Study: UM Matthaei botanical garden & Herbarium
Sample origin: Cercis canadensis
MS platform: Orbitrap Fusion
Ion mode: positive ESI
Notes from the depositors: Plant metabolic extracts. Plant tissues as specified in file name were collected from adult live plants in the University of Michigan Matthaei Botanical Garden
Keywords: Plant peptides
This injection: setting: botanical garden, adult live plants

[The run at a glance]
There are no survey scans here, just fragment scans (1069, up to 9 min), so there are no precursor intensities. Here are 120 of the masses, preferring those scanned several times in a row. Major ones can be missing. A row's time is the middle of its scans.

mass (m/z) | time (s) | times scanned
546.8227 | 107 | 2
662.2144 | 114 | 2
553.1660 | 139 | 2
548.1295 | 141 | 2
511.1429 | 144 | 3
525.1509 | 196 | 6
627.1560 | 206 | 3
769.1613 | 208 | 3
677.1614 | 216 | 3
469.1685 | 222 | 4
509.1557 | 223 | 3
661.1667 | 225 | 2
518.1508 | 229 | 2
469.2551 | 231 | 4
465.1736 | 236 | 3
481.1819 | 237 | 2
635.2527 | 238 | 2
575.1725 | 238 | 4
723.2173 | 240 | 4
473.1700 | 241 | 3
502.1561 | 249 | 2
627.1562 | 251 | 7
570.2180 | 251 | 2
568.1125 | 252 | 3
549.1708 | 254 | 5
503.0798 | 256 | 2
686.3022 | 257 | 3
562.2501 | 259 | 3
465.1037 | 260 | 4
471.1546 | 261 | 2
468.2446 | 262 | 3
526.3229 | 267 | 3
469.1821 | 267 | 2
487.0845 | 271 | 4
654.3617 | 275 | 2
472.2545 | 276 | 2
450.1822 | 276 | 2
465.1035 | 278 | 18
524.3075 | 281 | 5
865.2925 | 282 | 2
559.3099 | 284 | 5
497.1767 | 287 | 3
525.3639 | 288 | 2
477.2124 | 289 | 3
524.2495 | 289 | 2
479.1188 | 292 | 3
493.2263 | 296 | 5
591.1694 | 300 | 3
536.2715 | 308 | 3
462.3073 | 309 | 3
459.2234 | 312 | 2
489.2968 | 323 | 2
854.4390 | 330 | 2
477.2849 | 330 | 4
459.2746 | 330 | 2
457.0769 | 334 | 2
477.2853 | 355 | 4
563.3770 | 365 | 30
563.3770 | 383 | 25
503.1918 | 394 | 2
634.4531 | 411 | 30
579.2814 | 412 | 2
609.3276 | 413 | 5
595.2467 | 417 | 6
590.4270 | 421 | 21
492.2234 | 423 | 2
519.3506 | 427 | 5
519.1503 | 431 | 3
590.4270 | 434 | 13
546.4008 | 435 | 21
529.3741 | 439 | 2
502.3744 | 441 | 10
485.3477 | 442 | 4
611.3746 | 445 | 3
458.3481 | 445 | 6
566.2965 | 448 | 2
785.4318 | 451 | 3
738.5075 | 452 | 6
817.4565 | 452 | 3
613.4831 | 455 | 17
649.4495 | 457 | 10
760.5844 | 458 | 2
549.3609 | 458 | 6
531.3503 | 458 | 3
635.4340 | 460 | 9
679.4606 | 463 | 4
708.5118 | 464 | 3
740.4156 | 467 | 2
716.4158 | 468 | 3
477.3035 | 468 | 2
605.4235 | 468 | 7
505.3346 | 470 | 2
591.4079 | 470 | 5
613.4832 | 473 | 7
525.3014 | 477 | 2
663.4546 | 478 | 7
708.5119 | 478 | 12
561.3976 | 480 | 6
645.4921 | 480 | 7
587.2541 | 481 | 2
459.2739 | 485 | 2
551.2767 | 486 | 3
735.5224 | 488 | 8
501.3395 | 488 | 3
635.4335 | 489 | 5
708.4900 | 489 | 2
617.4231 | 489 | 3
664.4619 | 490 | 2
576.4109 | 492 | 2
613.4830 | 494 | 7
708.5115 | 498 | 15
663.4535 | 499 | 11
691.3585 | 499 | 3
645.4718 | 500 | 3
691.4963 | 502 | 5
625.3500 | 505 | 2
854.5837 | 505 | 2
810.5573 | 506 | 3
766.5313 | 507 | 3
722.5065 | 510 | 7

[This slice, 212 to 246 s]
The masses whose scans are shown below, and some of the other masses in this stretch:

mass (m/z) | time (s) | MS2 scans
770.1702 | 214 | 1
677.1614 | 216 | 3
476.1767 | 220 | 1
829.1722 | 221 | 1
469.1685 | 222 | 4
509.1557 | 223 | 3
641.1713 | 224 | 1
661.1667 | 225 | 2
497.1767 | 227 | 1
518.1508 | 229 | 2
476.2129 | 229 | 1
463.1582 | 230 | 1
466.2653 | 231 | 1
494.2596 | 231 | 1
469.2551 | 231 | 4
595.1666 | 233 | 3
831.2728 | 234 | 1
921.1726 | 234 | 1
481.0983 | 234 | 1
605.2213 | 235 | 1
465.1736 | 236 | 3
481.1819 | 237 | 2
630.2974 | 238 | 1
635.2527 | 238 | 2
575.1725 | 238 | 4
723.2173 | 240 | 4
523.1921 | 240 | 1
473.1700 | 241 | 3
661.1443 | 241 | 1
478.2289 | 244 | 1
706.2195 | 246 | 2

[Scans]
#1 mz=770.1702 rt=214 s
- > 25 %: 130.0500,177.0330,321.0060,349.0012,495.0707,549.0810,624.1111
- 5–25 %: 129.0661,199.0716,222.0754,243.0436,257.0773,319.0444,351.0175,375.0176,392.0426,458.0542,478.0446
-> Precursor loses C6H10O4 to 624.1111. Fragments with one fitting formula: 130.0500 C5H8NO3+, 129.0661 C5H9N2O2+.

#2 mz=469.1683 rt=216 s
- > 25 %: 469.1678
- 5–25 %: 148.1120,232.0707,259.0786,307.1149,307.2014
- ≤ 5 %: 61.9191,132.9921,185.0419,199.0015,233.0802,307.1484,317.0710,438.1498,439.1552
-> The ion is C20H30NaO11+. This scan alone may not settle the call.

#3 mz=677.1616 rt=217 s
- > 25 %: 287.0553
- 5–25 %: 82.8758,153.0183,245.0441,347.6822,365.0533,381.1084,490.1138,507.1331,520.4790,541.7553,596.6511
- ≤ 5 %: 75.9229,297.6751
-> Ranked ion formulas (unconfirmed): C33H29N2O14+ 0.12.

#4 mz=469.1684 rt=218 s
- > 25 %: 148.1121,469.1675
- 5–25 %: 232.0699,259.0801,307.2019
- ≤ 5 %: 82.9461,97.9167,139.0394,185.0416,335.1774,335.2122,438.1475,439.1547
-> The ion is C20H30NaO11+. This scan alone may not settle the call.

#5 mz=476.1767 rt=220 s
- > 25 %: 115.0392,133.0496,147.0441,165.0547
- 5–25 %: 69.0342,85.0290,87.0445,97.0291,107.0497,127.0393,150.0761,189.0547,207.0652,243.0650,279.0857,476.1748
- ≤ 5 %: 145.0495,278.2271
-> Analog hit: a known compound | O=C(O)CCc1cc2ccoc2cc1OC1OC(COC2OCC(O)(CO)C2O)C(O)C(O)C1O | [M+NH4]+ | delta -42.0106 | -C2H2O. So [M+NH4]+ of C20H26O12. The formula is firmer than the structure.
Peak formulas, by exact mass:
- m/z 69.0342 C4H5O+
- m/z 85.0290 C4H5O2+
- m/z 87.0445 C4H7O2+
- m/z 97.0291 C5H5O2+
- m/z 115.0392 C5H7O3+
- m/z 127.0393 C6H7O3+
- m/z 133.0496 C5H9O4+
- m/z 145.0495 C6H9O4+
- m/z 147.0441 C9H7O2+
- m/z 150.0761 C5H12NO4+
- m/z 165.0547 C9H9O3+
- m/z 189.0547 C11H9O3+
- m/z 207.0652 C11H11O4+
- m/z 243.0650 C14H11O4+
- m/z 279.0857 C14H15O6+
- m/z 476.1748 precursor

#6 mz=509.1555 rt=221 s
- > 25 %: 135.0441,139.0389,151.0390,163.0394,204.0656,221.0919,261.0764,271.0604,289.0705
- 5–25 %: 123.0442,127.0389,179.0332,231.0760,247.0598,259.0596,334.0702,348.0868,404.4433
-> Likely formula C26H24N2O9 ([M+H]+, ion C26H25N2O9+). (p = 0.93).
Peak formulas, by exact mass:
- m/z 123.0442 C7H7O2+
- m/z 127.0389 C6H7O3+
- m/z 135.0441 C8H7O2+
- m/z 139.0389 C7H7O3+
- m/z 151.0390 C8H7O3+
- m/z 163.0394 C9H7O3+
- m/z 204.0656 C11H10NO3+
- m/z 221.0919 C11H13N2O3+
- m/z 231.0760 C12H11N2O3+
- m/z 247.0598 C13H11O5+
- m/z 259.0596 C14H11O5+
- m/z 261.0764 C14H13O5+
- m/z 271.0604 C15H11O5+
- m/z 289.0705 C15H13O6+
- m/z 334.0702 C19H12NO5+
- m/z 348.0868 C20H14NO5+

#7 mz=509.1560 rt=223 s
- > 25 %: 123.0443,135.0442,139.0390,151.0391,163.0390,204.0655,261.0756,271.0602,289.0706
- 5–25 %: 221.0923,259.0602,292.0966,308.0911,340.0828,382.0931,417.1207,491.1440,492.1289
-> Likely formula C26H24N2O9 ([M+H]+, ion C26H25N2O9+). (p = 0.95).
Peak formulas, by exact mass:
- m/z 123.0443 C7H7O2+
- m/z 135.0442 C8H7O2+
- m/z 139.0390 C7H7O3+
- m/z 151.0391 C8H7O3+
- m/z 163.0390 C9H7O3+
- m/z 204.0655 C11H10NO3+
- m/z 221.0923 C11H13N2O3+
- m/z 259.0602 C14H11O5+
- m/z 261.0756 C14H13O5+
- m/z 271.0602 C15H11O5+
- m/z 289.0706 C15H13O6+
- m/z 292.0966 C18H14NO3+
- m/z 308.0911 C18H14NO4+
- m/z 340.0828 C18H14NO6+
- m/z 382.0931 C20H16NO7+
- m/z 417.1207 C21H21O9+ loss of C5H4N2
- m/z 491.1440 C26H23N2O8+ loss of H2O
- m/z 492.1289 C26H22NO9+ loss of NH3

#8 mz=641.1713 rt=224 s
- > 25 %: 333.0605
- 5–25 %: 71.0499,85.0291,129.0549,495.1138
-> Tentatively COc1cc2oc(-c3ccc(O)c(O)c3)c(OC3OC(COC4OC(C)C(O)C(O)C4O)C(O)C(O)C3O)c(=O)c2c(O)c1O or a related isomer (C28H32O17, [M+H]+). (p = 0.52).
Peak formulas, by exact mass:
- m/z 71.0499 C4H7O+
- m/z 85.0291 C4H5O2+
- m/z 129.0549 C6H9O3+
- m/z 333.0605 C16H13O8+
- m/z 495.1138 C22H23O13+

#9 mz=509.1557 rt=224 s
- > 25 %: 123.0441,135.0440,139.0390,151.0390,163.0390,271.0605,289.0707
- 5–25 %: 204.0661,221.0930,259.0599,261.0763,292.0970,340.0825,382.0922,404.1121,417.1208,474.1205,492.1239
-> Likely formula C26H24N2O9 ([M+H]+, ion C26H25N2O9+). (p = 0.95).
Peak formulas, by exact mass:
- m/z 123.0441 C7H7O2+
- m/z 135.0440 C8H7O2+
- m/z 139.0390 C7H7O3+
- m/z 151.0390 C8H7O3+
- m/z 163.0390 C9H7O3+
- m/z 204.0661 C11H10NO3+
- m/z 221.0930 C11H13N2O3+
- m/z 259.0599 C14H11O5+
- m/z 261.0763 C14H13O5+
- m/z 271.0605 C15H11O5+
- m/z 289.0707 C15H13O6+
- m/z 292.0970 C18H14NO3+
- m/z 340.0825 C18H14NO6+
- m/z 382.0922 C20H16NO7+
- m/z 404.1121 C23H18NO6+
- m/z 417.1208 C21H21O9+ loss of C5H4N2
- m/z 474.1205 C26H20NO8+ loss of H2O + NH3

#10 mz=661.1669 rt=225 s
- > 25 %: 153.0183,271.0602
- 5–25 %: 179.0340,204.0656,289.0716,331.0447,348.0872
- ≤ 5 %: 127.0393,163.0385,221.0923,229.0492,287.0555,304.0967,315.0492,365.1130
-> Ranked ion formulas (unconfirmed): C33H29N2O13+ 0.09.

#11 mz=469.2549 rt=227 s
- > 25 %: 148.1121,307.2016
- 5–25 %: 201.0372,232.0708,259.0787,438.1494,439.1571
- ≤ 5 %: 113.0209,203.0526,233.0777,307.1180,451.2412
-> Precursor loses C6H10O5 to 307.2016. Fragments with one fitting formula: 148.1121 C10H14N+.

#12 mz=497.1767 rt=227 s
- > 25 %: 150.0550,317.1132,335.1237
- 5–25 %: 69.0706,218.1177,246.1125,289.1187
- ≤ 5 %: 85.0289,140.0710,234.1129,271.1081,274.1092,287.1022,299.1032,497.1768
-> Likely formula C22H28N2O11 ([M+H]+, ion C22H29N2O11+). (p = 0.72).
Peak formulas, by exact mass:
- m/z 69.0706 C5H9+
- m/z 85.0289 C4H5O2+
- m/z 150.0550 C8H8NO2+
- m/z 218.1177 C13H16NO2+
- m/z 246.1125 C14H16NO3+
- m/z 289.1187 C15H17N2O4+
- m/z 317.1132 C16H17N2O5+
- m/z 335.1237 C16H19N2O6+
- m/z 497.1768 precursor

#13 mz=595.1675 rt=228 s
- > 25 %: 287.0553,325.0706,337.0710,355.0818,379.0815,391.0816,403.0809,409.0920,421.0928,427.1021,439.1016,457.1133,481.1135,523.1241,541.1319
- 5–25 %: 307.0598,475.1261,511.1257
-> Level 2: Vicenin 2 | C27H30O15 | [M+H]+ | O=c1cc(-c2ccc(O)cc2)oc2c(C3OC(CO)C(O)C(O)C3O)c(O)c(C3OC(CO)C(O)C(O)C3O)c(O)c12.
Peak formulas, by exact mass:
- m/z 287.0553 C15H11O6+
- m/z 307.0598 C18H11O5+
- m/z 325.0706 C18H13O6+
- m/z 337.0710 C19H13O6+
- m/z 355.0818 C19H15O7+
- m/z 427.1021 C22H19O9+
- m/z 457.1133 C23H21O10+
- m/z 481.1135 C25H21O10+
- m/z 511.1257 C26H23O11+
- m/z 523.1241 C27H23O11+

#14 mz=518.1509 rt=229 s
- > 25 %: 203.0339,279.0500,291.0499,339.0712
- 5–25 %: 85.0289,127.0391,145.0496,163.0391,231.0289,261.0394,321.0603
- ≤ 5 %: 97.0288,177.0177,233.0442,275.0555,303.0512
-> Likely formula C21H24O14 ([M+NH4]+, ion C21H28NO14+). (p = 0.99).
Peak formulas, by exact mass:
- m/z 85.0289 C4H5O2+
- m/z 127.0391 C6H7O3+
- m/z 145.0496 C6H9O4+
- m/z 163.0391 C9H7O3+
- m/z 203.0339 C11H7O4+
- m/z 231.0289 C12H7O5+
- m/z 233.0442 C12H9O5+
- m/z 261.0394 C13H9O6+
- m/z 279.0500 C13H11O7+
- m/z 291.0499 C14H11O7+
- m/z 321.0603 C15H13O8+
- m/z 339.0712 C15H15O9+

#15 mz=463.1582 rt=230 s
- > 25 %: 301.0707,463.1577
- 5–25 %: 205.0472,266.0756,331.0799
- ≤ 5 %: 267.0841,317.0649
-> Likely formula C21H28O10 ([M+Na]+, ion C21H28NaO10+).

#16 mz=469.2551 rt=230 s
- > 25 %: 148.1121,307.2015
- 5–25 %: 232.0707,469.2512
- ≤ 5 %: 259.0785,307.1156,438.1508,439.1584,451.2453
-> Precursor loses C6H10O5 to 307.2015. Fragments with one fitting formula: 148.1121 C10H14N+.

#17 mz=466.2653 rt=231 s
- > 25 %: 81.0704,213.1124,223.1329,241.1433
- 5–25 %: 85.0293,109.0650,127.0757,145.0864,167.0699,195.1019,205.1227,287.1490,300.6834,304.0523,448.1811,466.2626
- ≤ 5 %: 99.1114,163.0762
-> Tentatively Atractyloside A, CC(C)(OC1OC(CO)C(O)C(O)C1O)C1CCC(O)(CO)C2CC(=O)C(C)(O)C2C1 or a related isomer (C21H36O10, [M+NH4]+). This scan alone may not settle the call. (p = 0.62).
Peak formulas, by exact mass:
- m/z 81.0704 C6H9+
- m/z 85.0293 C4H5O2+
- m/z 109.0650 C7H9O+
- m/z 127.0757 C7H11O2+
- m/z 145.0864 C7H13O3+
- m/z 163.0762 C10H11O2+
- m/z 167.0699 C9H11O3+
- m/z 195.1019 C11H15O3+
- m/z 205.1227 C13H17O2+
- m/z 213.1124 C11H17O4+
- m/z 223.1329 C13H19O3+
- m/z 241.1433 C13H21O4+
- m/z 287.1490 C14H23O6+
- m/z 466.2626 precursor
Structure candidates for C21H36O10 [M+NH4]+, most likely first:
- Atractyloside A, CC(C)(OC1OC(CO)C(O)C(O)C1O)C1CCC(O)(CO)C2CC(=O)C(C)(O)C2C1 0.15
- something else 0.85

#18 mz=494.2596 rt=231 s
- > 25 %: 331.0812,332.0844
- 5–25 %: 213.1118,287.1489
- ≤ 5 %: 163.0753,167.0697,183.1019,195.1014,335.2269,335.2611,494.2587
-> Best ion formula, uncertain: C22H40NO11+. This scan alone may not settle the call. Some main peaks are unassigned, so the spectrum may be mixed.

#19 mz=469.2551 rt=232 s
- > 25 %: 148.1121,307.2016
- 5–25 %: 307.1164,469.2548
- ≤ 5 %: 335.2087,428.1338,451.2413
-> Precursor loses C6H10O5 to 307.2016. Fragments with one fitting formula: 148.1121 C10H14N+.

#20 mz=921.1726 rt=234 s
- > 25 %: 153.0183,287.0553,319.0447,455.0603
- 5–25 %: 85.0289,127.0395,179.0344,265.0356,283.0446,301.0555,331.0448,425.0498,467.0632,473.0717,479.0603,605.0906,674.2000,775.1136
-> Fragments with one fitting formula: 127.0395 C6H7O3+, 85.0289 C4H5O2+.

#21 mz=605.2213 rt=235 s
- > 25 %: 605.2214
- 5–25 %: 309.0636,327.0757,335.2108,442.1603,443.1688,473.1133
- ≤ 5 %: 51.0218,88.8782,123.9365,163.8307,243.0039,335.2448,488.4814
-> Best ion formula, uncertain: C28H38NaO13+. This scan alone may not settle the call.

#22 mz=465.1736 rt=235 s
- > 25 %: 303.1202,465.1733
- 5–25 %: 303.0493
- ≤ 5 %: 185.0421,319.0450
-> Likely formula C21H30O10 ([M+Na]+, ion C21H30NaO10+). (p = 0.99).
Peak formulas, by exact mass:
- m/z 185.0421 C6H10NaO5+
- m/z 303.0493 C13H12NaO7+
- m/z 303.1202 C15H20NaO5+
- m/z 465.1733 precursor

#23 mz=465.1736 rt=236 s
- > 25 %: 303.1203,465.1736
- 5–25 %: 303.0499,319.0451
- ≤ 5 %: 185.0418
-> Likely formula C21H30O10 ([M+Na]+, ion C21H30NaO10+). (p = 0.98).
Peak formulas, by exact mass:
- m/z 303.1203 C15H20NaO5+
- m/z 465.1736 precursor

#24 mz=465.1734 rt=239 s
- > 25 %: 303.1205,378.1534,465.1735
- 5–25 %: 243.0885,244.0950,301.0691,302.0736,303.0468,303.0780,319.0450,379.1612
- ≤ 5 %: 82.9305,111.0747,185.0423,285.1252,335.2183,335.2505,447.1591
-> Best ion formula, uncertain: C21H30NaO10+. (p = 0.73).
Peak formulas, by exact mass:
- m/z 244.0950 C11H16O6+•
- m/z 301.0691 C14H14NaO6+
- m/z 303.0468 C13H12NaO7+
- m/z 303.1205 C15H20NaO5+
- m/z 378.1534 C16H26O10+•
- m/z 379.1612 C16H27O10+ loss of C5H3Na
- m/z 465.1735 precursor

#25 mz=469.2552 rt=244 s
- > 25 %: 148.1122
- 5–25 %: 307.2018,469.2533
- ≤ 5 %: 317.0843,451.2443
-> Precursor loses C6H10O5 to 307.2018. Ranked ion formulas (unconfirmed): C23H37N2O8+ 0.62. Assuming C23H37N2O8+: assigned ions: 451.2443 C23H35N2O7+, 307.2018 C17H27N2O3+, 148.1122 C10H14N+.

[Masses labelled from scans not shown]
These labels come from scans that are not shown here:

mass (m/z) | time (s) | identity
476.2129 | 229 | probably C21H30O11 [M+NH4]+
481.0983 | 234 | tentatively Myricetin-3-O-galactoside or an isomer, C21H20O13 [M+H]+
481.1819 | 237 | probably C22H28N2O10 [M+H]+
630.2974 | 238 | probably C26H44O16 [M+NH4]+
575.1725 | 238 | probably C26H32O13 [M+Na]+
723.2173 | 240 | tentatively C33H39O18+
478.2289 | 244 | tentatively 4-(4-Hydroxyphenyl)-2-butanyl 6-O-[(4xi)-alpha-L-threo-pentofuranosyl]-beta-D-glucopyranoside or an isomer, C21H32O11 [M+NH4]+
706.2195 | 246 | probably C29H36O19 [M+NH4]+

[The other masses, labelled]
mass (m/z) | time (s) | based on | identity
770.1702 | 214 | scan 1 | not assigned
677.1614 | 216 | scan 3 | not assigned
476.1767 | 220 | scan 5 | probably C20H26O12 [M+NH4]+
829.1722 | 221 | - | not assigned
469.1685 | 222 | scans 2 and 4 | probably C20H30NaO11+
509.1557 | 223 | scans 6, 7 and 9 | probably C26H24N2O9 [M+H]+
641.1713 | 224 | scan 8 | tentatively COc1cc2oc(-c3ccc(O)c(O)c3)c(OC3OC(COC4OC(C)C(O)C(O)C4O)C(O)C(O)C3O)c(=O)c2c(O)c1O or an isomer, C28H32O17 [M+H]+
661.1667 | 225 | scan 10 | not assigned
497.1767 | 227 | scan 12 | probably C22H28N2O11 [M+H]+
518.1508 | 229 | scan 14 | probably C21H24O14 [M+NH4]+
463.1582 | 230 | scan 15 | probably C21H28O10 [M+Na]+
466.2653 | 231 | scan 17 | tentatively Atractyloside A or an isomer, C21H36O10 [M+NH4]+
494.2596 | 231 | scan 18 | tentatively C22H40NO11+ (the spectrum may be mixed)
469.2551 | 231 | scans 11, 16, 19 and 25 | not assigned
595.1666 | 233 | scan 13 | putatively Vicenin 2, C27H30O15 [M+H]+
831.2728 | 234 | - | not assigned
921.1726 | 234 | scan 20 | not assigned
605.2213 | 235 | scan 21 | tentatively C28H38NaO13+
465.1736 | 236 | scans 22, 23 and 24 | probably C21H30O10 [M+Na]+
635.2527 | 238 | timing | probably [M+Na]+ of the molecule that gives 630.2974 (C26H44O16)
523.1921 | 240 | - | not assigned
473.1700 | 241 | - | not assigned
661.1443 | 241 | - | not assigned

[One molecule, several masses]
- At 238 s, 2 masses probably come from one molecule, C26H44O16: 630.2974 [M+NH4]+ and 635.2527 [M+Na]+.